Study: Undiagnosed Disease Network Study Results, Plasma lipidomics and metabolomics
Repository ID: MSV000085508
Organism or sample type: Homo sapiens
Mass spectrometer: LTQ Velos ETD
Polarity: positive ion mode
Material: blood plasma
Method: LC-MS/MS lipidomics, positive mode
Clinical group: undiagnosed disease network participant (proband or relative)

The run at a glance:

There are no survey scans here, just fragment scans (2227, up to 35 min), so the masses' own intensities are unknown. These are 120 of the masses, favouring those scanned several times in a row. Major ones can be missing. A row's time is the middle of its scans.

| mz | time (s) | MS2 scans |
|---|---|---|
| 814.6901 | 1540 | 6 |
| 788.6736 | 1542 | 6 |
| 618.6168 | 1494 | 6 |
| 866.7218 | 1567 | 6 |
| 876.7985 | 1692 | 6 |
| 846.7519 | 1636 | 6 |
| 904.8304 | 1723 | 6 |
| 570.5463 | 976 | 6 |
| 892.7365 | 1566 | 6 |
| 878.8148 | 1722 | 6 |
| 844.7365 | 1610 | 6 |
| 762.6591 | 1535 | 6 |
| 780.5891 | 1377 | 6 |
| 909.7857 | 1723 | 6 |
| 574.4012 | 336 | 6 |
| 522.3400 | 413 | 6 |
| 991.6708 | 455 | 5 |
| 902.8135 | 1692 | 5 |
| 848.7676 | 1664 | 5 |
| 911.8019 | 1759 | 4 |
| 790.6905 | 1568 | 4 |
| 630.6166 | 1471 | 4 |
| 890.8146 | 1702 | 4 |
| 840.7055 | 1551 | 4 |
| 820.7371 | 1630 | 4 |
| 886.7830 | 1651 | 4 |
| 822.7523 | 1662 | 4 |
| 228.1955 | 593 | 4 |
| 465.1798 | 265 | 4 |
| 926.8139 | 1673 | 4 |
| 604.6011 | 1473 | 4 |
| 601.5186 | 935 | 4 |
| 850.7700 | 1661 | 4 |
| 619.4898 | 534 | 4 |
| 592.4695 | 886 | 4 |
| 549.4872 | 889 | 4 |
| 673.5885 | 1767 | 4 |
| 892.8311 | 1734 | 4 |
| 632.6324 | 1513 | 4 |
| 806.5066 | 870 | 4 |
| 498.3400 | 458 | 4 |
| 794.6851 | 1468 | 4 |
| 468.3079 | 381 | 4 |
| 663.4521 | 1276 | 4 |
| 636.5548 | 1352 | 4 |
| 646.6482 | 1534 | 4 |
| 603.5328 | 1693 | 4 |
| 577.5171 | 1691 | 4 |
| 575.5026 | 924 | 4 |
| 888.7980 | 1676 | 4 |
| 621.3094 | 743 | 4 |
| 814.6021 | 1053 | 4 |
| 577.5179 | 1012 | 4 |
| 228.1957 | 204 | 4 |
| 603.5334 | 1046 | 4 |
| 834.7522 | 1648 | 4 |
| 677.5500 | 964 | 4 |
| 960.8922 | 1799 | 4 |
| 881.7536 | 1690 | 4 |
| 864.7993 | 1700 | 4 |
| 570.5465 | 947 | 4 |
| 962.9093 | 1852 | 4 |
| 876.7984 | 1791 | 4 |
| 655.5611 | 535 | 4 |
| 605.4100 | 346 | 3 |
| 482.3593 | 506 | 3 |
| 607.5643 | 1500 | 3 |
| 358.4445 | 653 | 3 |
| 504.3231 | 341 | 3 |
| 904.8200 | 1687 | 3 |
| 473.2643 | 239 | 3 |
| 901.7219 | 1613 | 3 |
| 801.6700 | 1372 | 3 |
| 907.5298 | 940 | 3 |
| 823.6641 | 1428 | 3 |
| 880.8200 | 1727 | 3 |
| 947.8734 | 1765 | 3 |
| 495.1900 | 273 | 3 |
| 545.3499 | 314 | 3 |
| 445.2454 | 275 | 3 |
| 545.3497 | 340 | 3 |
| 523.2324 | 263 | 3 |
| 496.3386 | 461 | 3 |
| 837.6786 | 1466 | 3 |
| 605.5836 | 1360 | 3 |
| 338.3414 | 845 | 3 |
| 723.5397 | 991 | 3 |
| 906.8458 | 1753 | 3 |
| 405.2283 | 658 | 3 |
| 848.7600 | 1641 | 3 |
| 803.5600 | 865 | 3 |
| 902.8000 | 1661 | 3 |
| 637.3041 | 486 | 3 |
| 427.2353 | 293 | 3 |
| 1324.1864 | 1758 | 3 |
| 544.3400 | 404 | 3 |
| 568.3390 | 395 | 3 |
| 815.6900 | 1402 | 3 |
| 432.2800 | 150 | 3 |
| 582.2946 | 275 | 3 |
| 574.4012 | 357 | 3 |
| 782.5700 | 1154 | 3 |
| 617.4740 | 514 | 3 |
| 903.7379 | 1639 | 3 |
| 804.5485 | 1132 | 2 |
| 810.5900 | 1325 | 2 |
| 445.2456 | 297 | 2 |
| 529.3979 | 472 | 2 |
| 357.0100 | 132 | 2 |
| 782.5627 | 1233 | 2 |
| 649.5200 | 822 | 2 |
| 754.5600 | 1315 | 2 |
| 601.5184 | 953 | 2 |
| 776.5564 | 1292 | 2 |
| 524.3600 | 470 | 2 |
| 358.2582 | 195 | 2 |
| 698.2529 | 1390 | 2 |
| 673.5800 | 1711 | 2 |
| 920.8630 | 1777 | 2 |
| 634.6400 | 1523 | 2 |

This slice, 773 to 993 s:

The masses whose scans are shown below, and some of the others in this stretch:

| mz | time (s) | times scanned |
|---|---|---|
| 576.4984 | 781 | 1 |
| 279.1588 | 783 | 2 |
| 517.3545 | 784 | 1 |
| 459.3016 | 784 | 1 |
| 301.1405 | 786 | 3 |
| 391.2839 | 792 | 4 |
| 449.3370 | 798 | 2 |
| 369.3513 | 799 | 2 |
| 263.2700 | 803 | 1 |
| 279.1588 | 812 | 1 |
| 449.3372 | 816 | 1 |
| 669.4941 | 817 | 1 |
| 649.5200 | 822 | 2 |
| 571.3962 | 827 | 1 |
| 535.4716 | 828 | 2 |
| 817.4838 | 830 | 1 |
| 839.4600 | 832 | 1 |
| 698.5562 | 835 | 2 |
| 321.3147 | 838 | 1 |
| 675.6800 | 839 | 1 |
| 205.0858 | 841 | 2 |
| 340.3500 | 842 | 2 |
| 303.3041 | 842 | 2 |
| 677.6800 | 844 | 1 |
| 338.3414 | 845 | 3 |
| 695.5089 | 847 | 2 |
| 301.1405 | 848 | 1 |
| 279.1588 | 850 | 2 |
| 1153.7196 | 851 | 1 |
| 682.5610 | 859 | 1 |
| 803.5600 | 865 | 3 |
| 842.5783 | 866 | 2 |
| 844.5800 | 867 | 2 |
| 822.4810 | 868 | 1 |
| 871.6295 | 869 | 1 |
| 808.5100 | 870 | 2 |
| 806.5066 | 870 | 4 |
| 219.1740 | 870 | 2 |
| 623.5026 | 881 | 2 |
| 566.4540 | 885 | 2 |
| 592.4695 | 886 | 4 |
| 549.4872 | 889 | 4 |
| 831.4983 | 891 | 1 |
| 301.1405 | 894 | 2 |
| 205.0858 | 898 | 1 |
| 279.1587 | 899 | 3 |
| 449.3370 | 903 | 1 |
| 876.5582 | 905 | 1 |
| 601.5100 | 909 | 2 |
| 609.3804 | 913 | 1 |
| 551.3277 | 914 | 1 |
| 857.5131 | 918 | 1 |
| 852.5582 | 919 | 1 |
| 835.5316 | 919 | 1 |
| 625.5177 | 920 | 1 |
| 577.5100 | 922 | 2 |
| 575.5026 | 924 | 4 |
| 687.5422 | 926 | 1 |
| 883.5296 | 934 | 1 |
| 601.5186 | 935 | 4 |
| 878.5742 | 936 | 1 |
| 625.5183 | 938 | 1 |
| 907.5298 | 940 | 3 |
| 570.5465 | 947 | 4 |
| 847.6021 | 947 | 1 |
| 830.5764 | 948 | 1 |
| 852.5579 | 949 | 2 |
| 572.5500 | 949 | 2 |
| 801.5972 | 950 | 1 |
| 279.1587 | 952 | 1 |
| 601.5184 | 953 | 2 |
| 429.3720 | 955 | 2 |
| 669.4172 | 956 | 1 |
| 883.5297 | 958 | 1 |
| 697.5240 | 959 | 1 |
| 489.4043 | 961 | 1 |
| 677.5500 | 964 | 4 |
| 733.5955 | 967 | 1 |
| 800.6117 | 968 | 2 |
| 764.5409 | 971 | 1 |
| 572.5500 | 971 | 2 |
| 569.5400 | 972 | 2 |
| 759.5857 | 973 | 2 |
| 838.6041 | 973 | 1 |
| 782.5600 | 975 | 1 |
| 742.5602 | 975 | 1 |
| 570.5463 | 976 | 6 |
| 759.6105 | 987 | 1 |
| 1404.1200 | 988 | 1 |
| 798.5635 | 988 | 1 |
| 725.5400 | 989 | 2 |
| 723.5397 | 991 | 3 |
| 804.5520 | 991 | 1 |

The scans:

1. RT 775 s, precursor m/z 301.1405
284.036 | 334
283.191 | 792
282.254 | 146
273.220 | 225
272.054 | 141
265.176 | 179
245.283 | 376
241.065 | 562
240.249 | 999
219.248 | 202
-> Tentative composition C16H22NaO4+. This scan alone may not settle the call. Some main peaks are unassigned, so the spectrum may be mixed.

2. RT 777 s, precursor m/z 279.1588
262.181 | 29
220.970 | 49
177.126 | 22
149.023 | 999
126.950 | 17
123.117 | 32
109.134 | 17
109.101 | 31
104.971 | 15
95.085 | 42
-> Ion C16H23O4+, likely [M+H]+ of C16H22O4; structure open. Class: Benzene and substituted derivatives.
Peaks: 95.085 C7H11+ | 149.023 C8H5O3+

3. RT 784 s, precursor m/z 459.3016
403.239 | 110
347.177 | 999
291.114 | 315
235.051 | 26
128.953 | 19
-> Tentative composition C28H44O3P+. Class: Benzene and substituted derivatives.
Peaks: 291.114 C16H20O3P+ | 347.177 C20H28O3P+ | 403.239 C24H36O3P+
Structure candidates for C28H43O3P [M+H]+, most likely first: bis(2,4-ditert-butylphenyl) hydrogen phosphite, CC(C)(C)c1ccc(OP(O)Oc2ccc(C(C)(C)C)cc2C(C)(C)C)c(C(C)(C)C)c1, p=0.45 | something else, p=0.55

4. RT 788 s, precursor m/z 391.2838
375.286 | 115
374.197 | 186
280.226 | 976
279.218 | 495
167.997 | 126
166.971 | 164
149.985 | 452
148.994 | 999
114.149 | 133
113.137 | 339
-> Composition C24H39O4+; not identified further. This scan alone may not settle the call. Some main peaks are unassigned, so the spectrum may be mixed.

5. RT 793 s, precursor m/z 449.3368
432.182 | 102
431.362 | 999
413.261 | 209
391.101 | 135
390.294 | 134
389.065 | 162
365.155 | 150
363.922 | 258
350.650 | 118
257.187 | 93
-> Tentative composition C26H45N2O4+. This scan alone may not settle the call. Some main peaks are unassigned, so the spectrum may be mixed.

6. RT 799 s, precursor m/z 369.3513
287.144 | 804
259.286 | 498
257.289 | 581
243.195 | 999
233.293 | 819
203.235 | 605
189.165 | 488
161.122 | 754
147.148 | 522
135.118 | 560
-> Composition C27H45+; not identified further. This scan alone may not settle the call. Some main peaks are unassigned, so the spectrum may be mixed.

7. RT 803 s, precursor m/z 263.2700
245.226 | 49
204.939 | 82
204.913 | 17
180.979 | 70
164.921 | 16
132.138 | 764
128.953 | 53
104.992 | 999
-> Tentative composition C14H35N2O2+. This scan alone may not settle the call. Some main peaks are unassigned, so the spectrum may be mixed.

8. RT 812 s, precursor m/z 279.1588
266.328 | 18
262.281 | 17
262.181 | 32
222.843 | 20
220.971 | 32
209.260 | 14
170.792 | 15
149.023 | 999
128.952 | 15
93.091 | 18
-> Ion C16H23O4+, likely [M+H]+ of C16H22O4; structure open. Class: Benzene and substituted derivatives. This scan alone may not settle the call.
Peaks: 149.023 C8H5O3+
Structure candidates for C16H22O4 [M+H]+, most likely first: Diisobutyl phthalate, CC(C)COC(=O)c1ccccc1C(=O)OCC(C)C, p=0.27 | Dibutyl phthalate, CCCCOC(=O)c1ccccc1C(=O)OCCCC, p=0.07 | Octyl hydrogen phthalate, CCCCCCCCOC(=O)c1ccccc1C(=O)O, p=0.06 | something else, p=0.60

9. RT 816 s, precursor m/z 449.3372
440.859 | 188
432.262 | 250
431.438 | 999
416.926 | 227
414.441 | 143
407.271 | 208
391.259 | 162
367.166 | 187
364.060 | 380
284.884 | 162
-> Tentative composition C26H45N2O4+. This scan alone may not settle the call. Some main peaks are unassigned, so the spectrum may be mixed.

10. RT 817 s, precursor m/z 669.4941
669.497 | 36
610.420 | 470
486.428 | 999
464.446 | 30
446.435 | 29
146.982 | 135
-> Tentatively the lipid SM 30:1;O2 (C35H71N2O6P, [M+Na]+).
Peaks: 146.982 C2H5NaO4P+ | 610.420 C32H62NNaO6P+ | 669.497 C35H71N2NaO6P+ precursor

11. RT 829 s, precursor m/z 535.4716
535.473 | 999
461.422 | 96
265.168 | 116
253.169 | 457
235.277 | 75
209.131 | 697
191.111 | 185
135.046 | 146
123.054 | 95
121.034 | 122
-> Tentative composition C34H63O4+. This scan alone may not settle the call.

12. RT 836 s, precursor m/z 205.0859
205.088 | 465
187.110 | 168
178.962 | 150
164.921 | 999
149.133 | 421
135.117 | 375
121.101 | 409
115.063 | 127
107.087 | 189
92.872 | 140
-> Composition C12H13O3+; not identified further. This scan alone may not settle the call.

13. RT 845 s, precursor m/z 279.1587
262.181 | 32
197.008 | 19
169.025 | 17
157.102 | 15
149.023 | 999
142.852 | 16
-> Ion C16H23O4+, likely [M+H]+ of C16H22O4; structure open. Class: Benzene and substituted derivatives.
Peaks: 149.023 C8H5O3+
Structure candidates for C16H22O4 [M+H]+, most likely first: Dibutyl phthalate, CCCCOC(=O)c1ccccc1C(=O)OCCCC, p=0.29 | Diisobutyl phthalate, CC(C)COC(=O)c1ccccc1C(=O)OCC(C)C, p=0.08 | Octyl hydrogen phthalate, CCCCCCCCOC(=O)c1ccccc1C(=O)O, p=0.06 | something else, p=0.57

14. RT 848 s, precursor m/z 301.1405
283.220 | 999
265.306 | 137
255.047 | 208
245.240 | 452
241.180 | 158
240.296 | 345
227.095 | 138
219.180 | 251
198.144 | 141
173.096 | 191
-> Tentative composition C16H22NaO4+. This scan alone may not settle the call. Some main peaks are unassigned, so the spectrum may be mixed.

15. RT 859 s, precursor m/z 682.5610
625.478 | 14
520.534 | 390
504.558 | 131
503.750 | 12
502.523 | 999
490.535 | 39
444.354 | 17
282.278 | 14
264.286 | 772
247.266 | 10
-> Likely inorganic or metal-containing ion.

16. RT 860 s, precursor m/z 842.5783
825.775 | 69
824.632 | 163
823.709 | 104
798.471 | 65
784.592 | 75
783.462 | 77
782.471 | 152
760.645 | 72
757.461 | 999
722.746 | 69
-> Tentative composition C50H76N5O6+. This ion alone may not settle the call. Some main peaks are unassigned, so the spectrum may be mixed.

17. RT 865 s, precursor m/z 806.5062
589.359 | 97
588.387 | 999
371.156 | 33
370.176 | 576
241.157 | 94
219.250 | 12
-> Ion C48H69N3NaO6+, likely [M+Na]+ of C48H69N3O6; structure open. Class: Benzene and substituted derivatives. This scan alone may not settle the call.
Peaks: 370.176 C20H24N3O4+ | 588.387 C35H53N2NaO4+• | 589.359 C34H50N2NaO5+

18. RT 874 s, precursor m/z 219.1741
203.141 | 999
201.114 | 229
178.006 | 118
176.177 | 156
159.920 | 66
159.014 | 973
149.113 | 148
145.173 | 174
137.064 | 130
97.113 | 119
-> Tentative composition C15H23O+. This scan alone may not settle the call. Some main peaks are unassigned, so the spectrum may be mixed.

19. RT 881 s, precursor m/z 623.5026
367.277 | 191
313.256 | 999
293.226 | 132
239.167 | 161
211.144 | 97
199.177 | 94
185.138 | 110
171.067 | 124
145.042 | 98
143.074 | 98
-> Composition C41H67O4+; not identified further. This scan alone may not settle the call. Some main peaks are unassigned, so the spectrum may be mixed.

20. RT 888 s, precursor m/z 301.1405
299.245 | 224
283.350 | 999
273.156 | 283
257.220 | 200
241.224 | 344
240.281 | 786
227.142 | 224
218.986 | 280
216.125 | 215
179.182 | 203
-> Composition C16H22NaO4+; not identified further. This ion alone may not settle the call. Some main peaks are unassigned, so the spectrum may be mixed.

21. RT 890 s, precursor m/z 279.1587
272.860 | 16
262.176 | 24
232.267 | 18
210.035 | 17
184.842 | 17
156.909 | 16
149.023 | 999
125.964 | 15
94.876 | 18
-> Ion C16H23O4+, likely [M+H]+ of C16H22O4; structure open. Class: Benzene and substituted derivatives.
Peaks: 149.023 C8H5O3+
Structure candidates for C16H22O4 [M+H]+, most likely first: Diisobutyl phthalate, CC(C)COC(=O)c1ccccc1C(=O)OCC(C)C, p=0.29 | Dibutyl phthalate, CCCCOC(=O)c1ccccc1C(=O)OCCCC, p=0.08 | Octyl hydrogen phthalate, CCCCCCCCOC(=O)c1ccccc1C(=O)O, p=0.06 | something else, p=0.57

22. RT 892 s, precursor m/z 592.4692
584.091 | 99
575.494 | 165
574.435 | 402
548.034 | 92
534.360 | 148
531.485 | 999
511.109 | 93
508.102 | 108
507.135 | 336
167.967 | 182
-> Composition C32H67NO6P+; not identified further. This scan alone may not settle the call.

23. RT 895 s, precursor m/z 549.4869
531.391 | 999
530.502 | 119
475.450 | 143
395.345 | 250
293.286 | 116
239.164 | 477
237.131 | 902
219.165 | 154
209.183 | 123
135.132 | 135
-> Composition C35H65O4+; not identified further. This scan alone may not settle the call. Some main peaks are unassigned, so the spectrum may be mixed.

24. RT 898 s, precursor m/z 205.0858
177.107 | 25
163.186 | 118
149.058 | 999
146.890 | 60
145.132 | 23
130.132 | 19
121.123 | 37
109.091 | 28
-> Tentative composition C12H13O3+. This scan alone may not settle the call. Some main peaks are unassigned, so the spectrum may be mixed.

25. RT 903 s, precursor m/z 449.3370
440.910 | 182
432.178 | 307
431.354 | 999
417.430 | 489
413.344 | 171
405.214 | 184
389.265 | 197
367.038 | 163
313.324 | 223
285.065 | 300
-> Tentative composition C26H45N2O4+. This scan alone may not settle the call. Some main peaks are unassigned, so the spectrum may be mixed.

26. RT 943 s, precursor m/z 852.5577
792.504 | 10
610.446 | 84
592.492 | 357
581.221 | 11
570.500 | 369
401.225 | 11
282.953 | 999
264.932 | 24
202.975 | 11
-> Tentative composition C48H79NNaO10+. This ion alone may not settle the call. Some main peaks are unassigned, so the spectrum may be mixed.

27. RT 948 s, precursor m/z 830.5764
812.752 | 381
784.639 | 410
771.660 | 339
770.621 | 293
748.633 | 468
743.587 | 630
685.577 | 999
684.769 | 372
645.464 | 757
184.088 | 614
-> Tentative composition C48H80NO10+. This ion alone may not settle the call.

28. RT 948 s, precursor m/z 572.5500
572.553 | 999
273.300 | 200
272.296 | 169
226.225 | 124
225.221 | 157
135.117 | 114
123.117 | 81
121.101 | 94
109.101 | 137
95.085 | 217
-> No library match. No formula scored well. Low-mass fragments fit 135.117 C10H15+, 123.117 C9H15+, 121.101 C9H13+, 109.101 C8H13+, 95.085 C7H11+.

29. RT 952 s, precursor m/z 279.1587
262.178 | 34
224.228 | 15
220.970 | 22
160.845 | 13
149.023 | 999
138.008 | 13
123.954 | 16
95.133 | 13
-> Ion C16H23O4+, likely [M+H]+ of C16H22O4; structure open. Class: Benzene and substituted derivatives.
Peaks: 149.023 C8H5O3+

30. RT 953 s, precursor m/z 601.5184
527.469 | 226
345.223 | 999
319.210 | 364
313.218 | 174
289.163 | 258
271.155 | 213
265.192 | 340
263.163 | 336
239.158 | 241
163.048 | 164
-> Tentative composition C39H69O4+. This scan alone may not settle the call. Some main peaks are unassigned, so the spectrum may be mixed.

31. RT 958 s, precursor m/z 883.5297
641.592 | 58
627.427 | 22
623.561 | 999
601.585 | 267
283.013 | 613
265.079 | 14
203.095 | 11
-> Tentatively the lipid PI 38:6 (C47H79O13P, [M+H]+). This scan alone may not settle the call.
Peaks: 623.561 C39H75O5+

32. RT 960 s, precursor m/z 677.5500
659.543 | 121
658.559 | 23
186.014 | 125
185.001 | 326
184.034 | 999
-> Likely inorganic or metal-containing ion. This scan alone may not settle the call.

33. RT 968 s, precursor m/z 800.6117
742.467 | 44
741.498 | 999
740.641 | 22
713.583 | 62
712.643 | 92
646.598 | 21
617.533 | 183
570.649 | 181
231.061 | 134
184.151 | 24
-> Tentative composition C45H87NO8P+. This scan alone may not settle the call. Some main peaks are unassigned, so the spectrum may be mixed.

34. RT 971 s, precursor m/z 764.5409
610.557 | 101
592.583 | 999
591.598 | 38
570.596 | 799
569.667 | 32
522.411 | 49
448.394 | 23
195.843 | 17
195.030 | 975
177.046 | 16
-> Tentative composition C40H79NO10P+.

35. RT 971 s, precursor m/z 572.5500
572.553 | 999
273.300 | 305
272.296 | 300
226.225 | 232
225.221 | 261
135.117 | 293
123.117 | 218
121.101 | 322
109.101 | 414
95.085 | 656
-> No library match. No formula scored well. Low-mass fragments fit 135.117 C10H15+, 123.117 C9H15+, 121.101 C9H13+, 109.101 C8H13+, 95.085 C7H11+.

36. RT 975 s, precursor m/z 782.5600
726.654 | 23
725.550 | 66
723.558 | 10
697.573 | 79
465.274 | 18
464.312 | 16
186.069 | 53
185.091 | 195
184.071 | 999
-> Tentative composition C44H79NO8P+. The selected precursor is its M+2 isotope peak.

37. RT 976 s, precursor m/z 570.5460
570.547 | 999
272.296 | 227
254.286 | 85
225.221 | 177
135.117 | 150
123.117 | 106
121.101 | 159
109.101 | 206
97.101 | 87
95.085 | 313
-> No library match. No formula scored well. Low-mass fragments fit 135.117 C10H15+, 123.117 C9H15+, 121.101 C9H13+, 109.101 C8H13+, 97.101 C7H13+, 95.085 C7H11+.

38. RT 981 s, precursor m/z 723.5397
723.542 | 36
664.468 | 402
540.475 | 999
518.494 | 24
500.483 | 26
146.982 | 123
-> Tentatively the lipid SM 34:2;O2 (C39H77N2O6P, [M+Na]+).
Peaks: 146.982 C2H5NaO4P+ | 664.468 C36H68NNaO6P+ | 723.542 C39H77N2NaO6P+ precursor

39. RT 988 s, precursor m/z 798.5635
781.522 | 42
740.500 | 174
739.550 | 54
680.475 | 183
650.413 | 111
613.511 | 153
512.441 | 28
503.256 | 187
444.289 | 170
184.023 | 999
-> Ion C44H81NO9P+, likely [M+H]+ of C44H80NO9P; structure open. This scan alone may not settle the call.
Peaks: 184.023 C7H6NO5+ | 444.289 C23H43NO5P+ | 740.500 C41H73O9P+•

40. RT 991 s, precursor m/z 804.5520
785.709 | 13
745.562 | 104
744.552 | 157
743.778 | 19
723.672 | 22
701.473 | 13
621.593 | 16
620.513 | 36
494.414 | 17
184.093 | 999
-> Tentative composition C46H79NO8P+. This scan alone may not settle the call.

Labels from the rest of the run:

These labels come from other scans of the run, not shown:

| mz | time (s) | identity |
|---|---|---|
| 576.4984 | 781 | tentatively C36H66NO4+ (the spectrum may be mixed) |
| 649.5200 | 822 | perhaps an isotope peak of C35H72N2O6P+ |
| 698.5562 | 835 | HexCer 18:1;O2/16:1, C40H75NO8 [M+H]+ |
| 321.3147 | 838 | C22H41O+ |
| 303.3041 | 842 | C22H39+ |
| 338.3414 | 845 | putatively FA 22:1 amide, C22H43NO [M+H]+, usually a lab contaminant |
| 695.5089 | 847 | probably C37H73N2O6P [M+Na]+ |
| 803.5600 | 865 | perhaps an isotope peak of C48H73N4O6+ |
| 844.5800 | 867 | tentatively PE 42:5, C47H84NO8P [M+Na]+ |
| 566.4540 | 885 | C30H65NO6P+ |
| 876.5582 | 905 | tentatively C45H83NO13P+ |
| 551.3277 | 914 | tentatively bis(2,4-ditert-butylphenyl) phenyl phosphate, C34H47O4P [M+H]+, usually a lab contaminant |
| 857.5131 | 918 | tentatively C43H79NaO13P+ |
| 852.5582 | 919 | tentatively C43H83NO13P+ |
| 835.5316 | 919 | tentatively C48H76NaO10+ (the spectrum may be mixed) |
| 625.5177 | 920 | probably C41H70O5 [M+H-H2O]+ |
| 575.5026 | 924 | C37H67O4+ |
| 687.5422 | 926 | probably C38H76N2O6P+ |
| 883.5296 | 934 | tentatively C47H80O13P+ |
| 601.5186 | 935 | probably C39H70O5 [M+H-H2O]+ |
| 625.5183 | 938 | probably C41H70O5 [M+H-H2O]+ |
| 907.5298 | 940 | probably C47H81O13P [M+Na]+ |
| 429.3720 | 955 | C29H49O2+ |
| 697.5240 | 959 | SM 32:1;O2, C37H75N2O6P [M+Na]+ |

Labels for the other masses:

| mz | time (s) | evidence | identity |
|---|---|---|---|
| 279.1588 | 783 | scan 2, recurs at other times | probably C16H22O4 [M+H]+ (perhaps background, or a peak's tail) |
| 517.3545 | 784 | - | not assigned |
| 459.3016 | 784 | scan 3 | tentatively C28H44O3P+ |
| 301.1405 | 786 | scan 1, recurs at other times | tentatively C16H22NaO4+ (the spectrum may be mixed) (perhaps background, or a peak's tail) |
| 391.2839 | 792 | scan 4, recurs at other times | probably C24H39O4+ (the spectrum may be mixed) (perhaps background, or a peak's tail) |
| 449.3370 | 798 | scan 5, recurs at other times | tentatively C26H45N2O4+ (the spectrum may be mixed) (perhaps background, or a peak's tail) |
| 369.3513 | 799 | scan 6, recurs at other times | probably C27H45+ (the spectrum may be mixed) (perhaps background, or a peak's tail) |
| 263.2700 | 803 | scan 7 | tentatively C14H35N2O2+ (the spectrum may be mixed) |
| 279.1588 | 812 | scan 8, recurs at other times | probably C16H22O4 [M+H]+ (perhaps background, or a peak's tail) |
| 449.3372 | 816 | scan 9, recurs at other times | tentatively C26H45N2O4+ (the spectrum may be mixed) (perhaps background, or a peak's tail) |
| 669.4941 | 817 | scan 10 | tentatively SM 30:1;O2, C35H71N2O6P [M+Na]+ |
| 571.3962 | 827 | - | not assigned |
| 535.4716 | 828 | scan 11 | tentatively C34H63O4+ |
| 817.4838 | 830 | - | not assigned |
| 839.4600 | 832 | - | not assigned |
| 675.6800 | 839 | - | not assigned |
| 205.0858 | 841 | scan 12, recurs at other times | probably C12H13O3+ (perhaps background, or a peak's tail) |
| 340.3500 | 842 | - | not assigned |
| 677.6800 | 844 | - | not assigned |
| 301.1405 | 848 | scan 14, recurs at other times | tentatively C16H22NaO4+ (the spectrum may be mixed) (perhaps background, or a peak's tail) |
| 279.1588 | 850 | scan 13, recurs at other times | probably C16H22O4 [M+H]+ (perhaps background, or a peak's tail) |
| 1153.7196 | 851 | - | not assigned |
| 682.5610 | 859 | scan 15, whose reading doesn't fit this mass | not assigned |
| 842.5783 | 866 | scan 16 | tentatively C50H76N5O6+ (the spectrum may be mixed) |
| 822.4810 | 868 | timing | probably [M+K]+ of the molecule that gives 806.5066 (C48H69N3O6) |
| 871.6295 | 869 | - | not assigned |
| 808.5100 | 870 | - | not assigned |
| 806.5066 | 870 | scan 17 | probably C48H69N3O6 [M+Na]+ |
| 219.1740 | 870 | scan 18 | tentatively C15H23O+ (the spectrum may be mixed) |
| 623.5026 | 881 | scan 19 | probably C41H67O4+ (the spectrum may be mixed) |
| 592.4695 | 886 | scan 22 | probably C32H67NO6P+ |
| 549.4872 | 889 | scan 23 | probably C35H65O4+ (the spectrum may be mixed) |
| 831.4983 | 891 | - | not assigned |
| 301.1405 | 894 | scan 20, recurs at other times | probably C16H22NaO4+ (the spectrum may be mixed) (perhaps background, or a peak's tail) |
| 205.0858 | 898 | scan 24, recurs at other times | tentatively C12H13O3+ (the spectrum may be mixed) (perhaps background, or a peak's tail) |
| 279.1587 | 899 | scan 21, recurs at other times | probably C16H22O4 [M+H]+ (perhaps background, or a peak's tail) |
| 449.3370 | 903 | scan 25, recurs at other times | tentatively C26H45N2O4+ (the spectrum may be mixed) (perhaps background, or a peak's tail) |
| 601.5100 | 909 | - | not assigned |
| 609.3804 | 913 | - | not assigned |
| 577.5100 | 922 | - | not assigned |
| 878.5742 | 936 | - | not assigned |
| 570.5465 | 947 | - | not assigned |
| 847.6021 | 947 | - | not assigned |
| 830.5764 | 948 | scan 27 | tentatively C48H80NO10+ |
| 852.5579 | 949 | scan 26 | tentatively C48H79NNaO10+ (the spectrum may be mixed) |
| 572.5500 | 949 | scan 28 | not assigned |
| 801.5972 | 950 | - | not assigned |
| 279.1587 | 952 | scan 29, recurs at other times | probably C16H22O4 [M+H]+ (perhaps background, or a peak's tail) |
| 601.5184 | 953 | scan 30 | tentatively C39H69O4+ (the spectrum may be mixed) |
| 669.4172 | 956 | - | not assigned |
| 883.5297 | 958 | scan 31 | tentatively PI 38:6, C47H79O13P [M+H]+ |
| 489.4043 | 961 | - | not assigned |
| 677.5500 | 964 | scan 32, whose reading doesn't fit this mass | not assigned |
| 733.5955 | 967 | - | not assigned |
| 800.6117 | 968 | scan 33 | tentatively C45H87NO8P+ (the spectrum may be mixed) |
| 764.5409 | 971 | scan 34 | tentatively C40H79NO10P+ |
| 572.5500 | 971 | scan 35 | not assigned |
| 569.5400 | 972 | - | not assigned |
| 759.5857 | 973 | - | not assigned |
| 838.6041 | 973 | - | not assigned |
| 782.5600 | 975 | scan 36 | perhaps an isotope peak of C44H79NO8P+ |
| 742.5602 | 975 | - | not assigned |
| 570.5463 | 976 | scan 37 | not assigned |
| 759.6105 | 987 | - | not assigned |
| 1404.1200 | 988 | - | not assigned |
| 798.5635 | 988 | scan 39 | probably C44H80NO9P [M+H]+ |
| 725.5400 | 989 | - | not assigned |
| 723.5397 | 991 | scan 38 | tentatively SM 34:2;O2, C39H77N2O6P [M+Na]+ |
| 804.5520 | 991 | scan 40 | tentatively C46H79NO8P+ |

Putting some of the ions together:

- At 870 s, 2 masses probably come from one molecule, C48H69N3O6: 806.5066 [M+Na]+ and 822.4810 [M+K]+.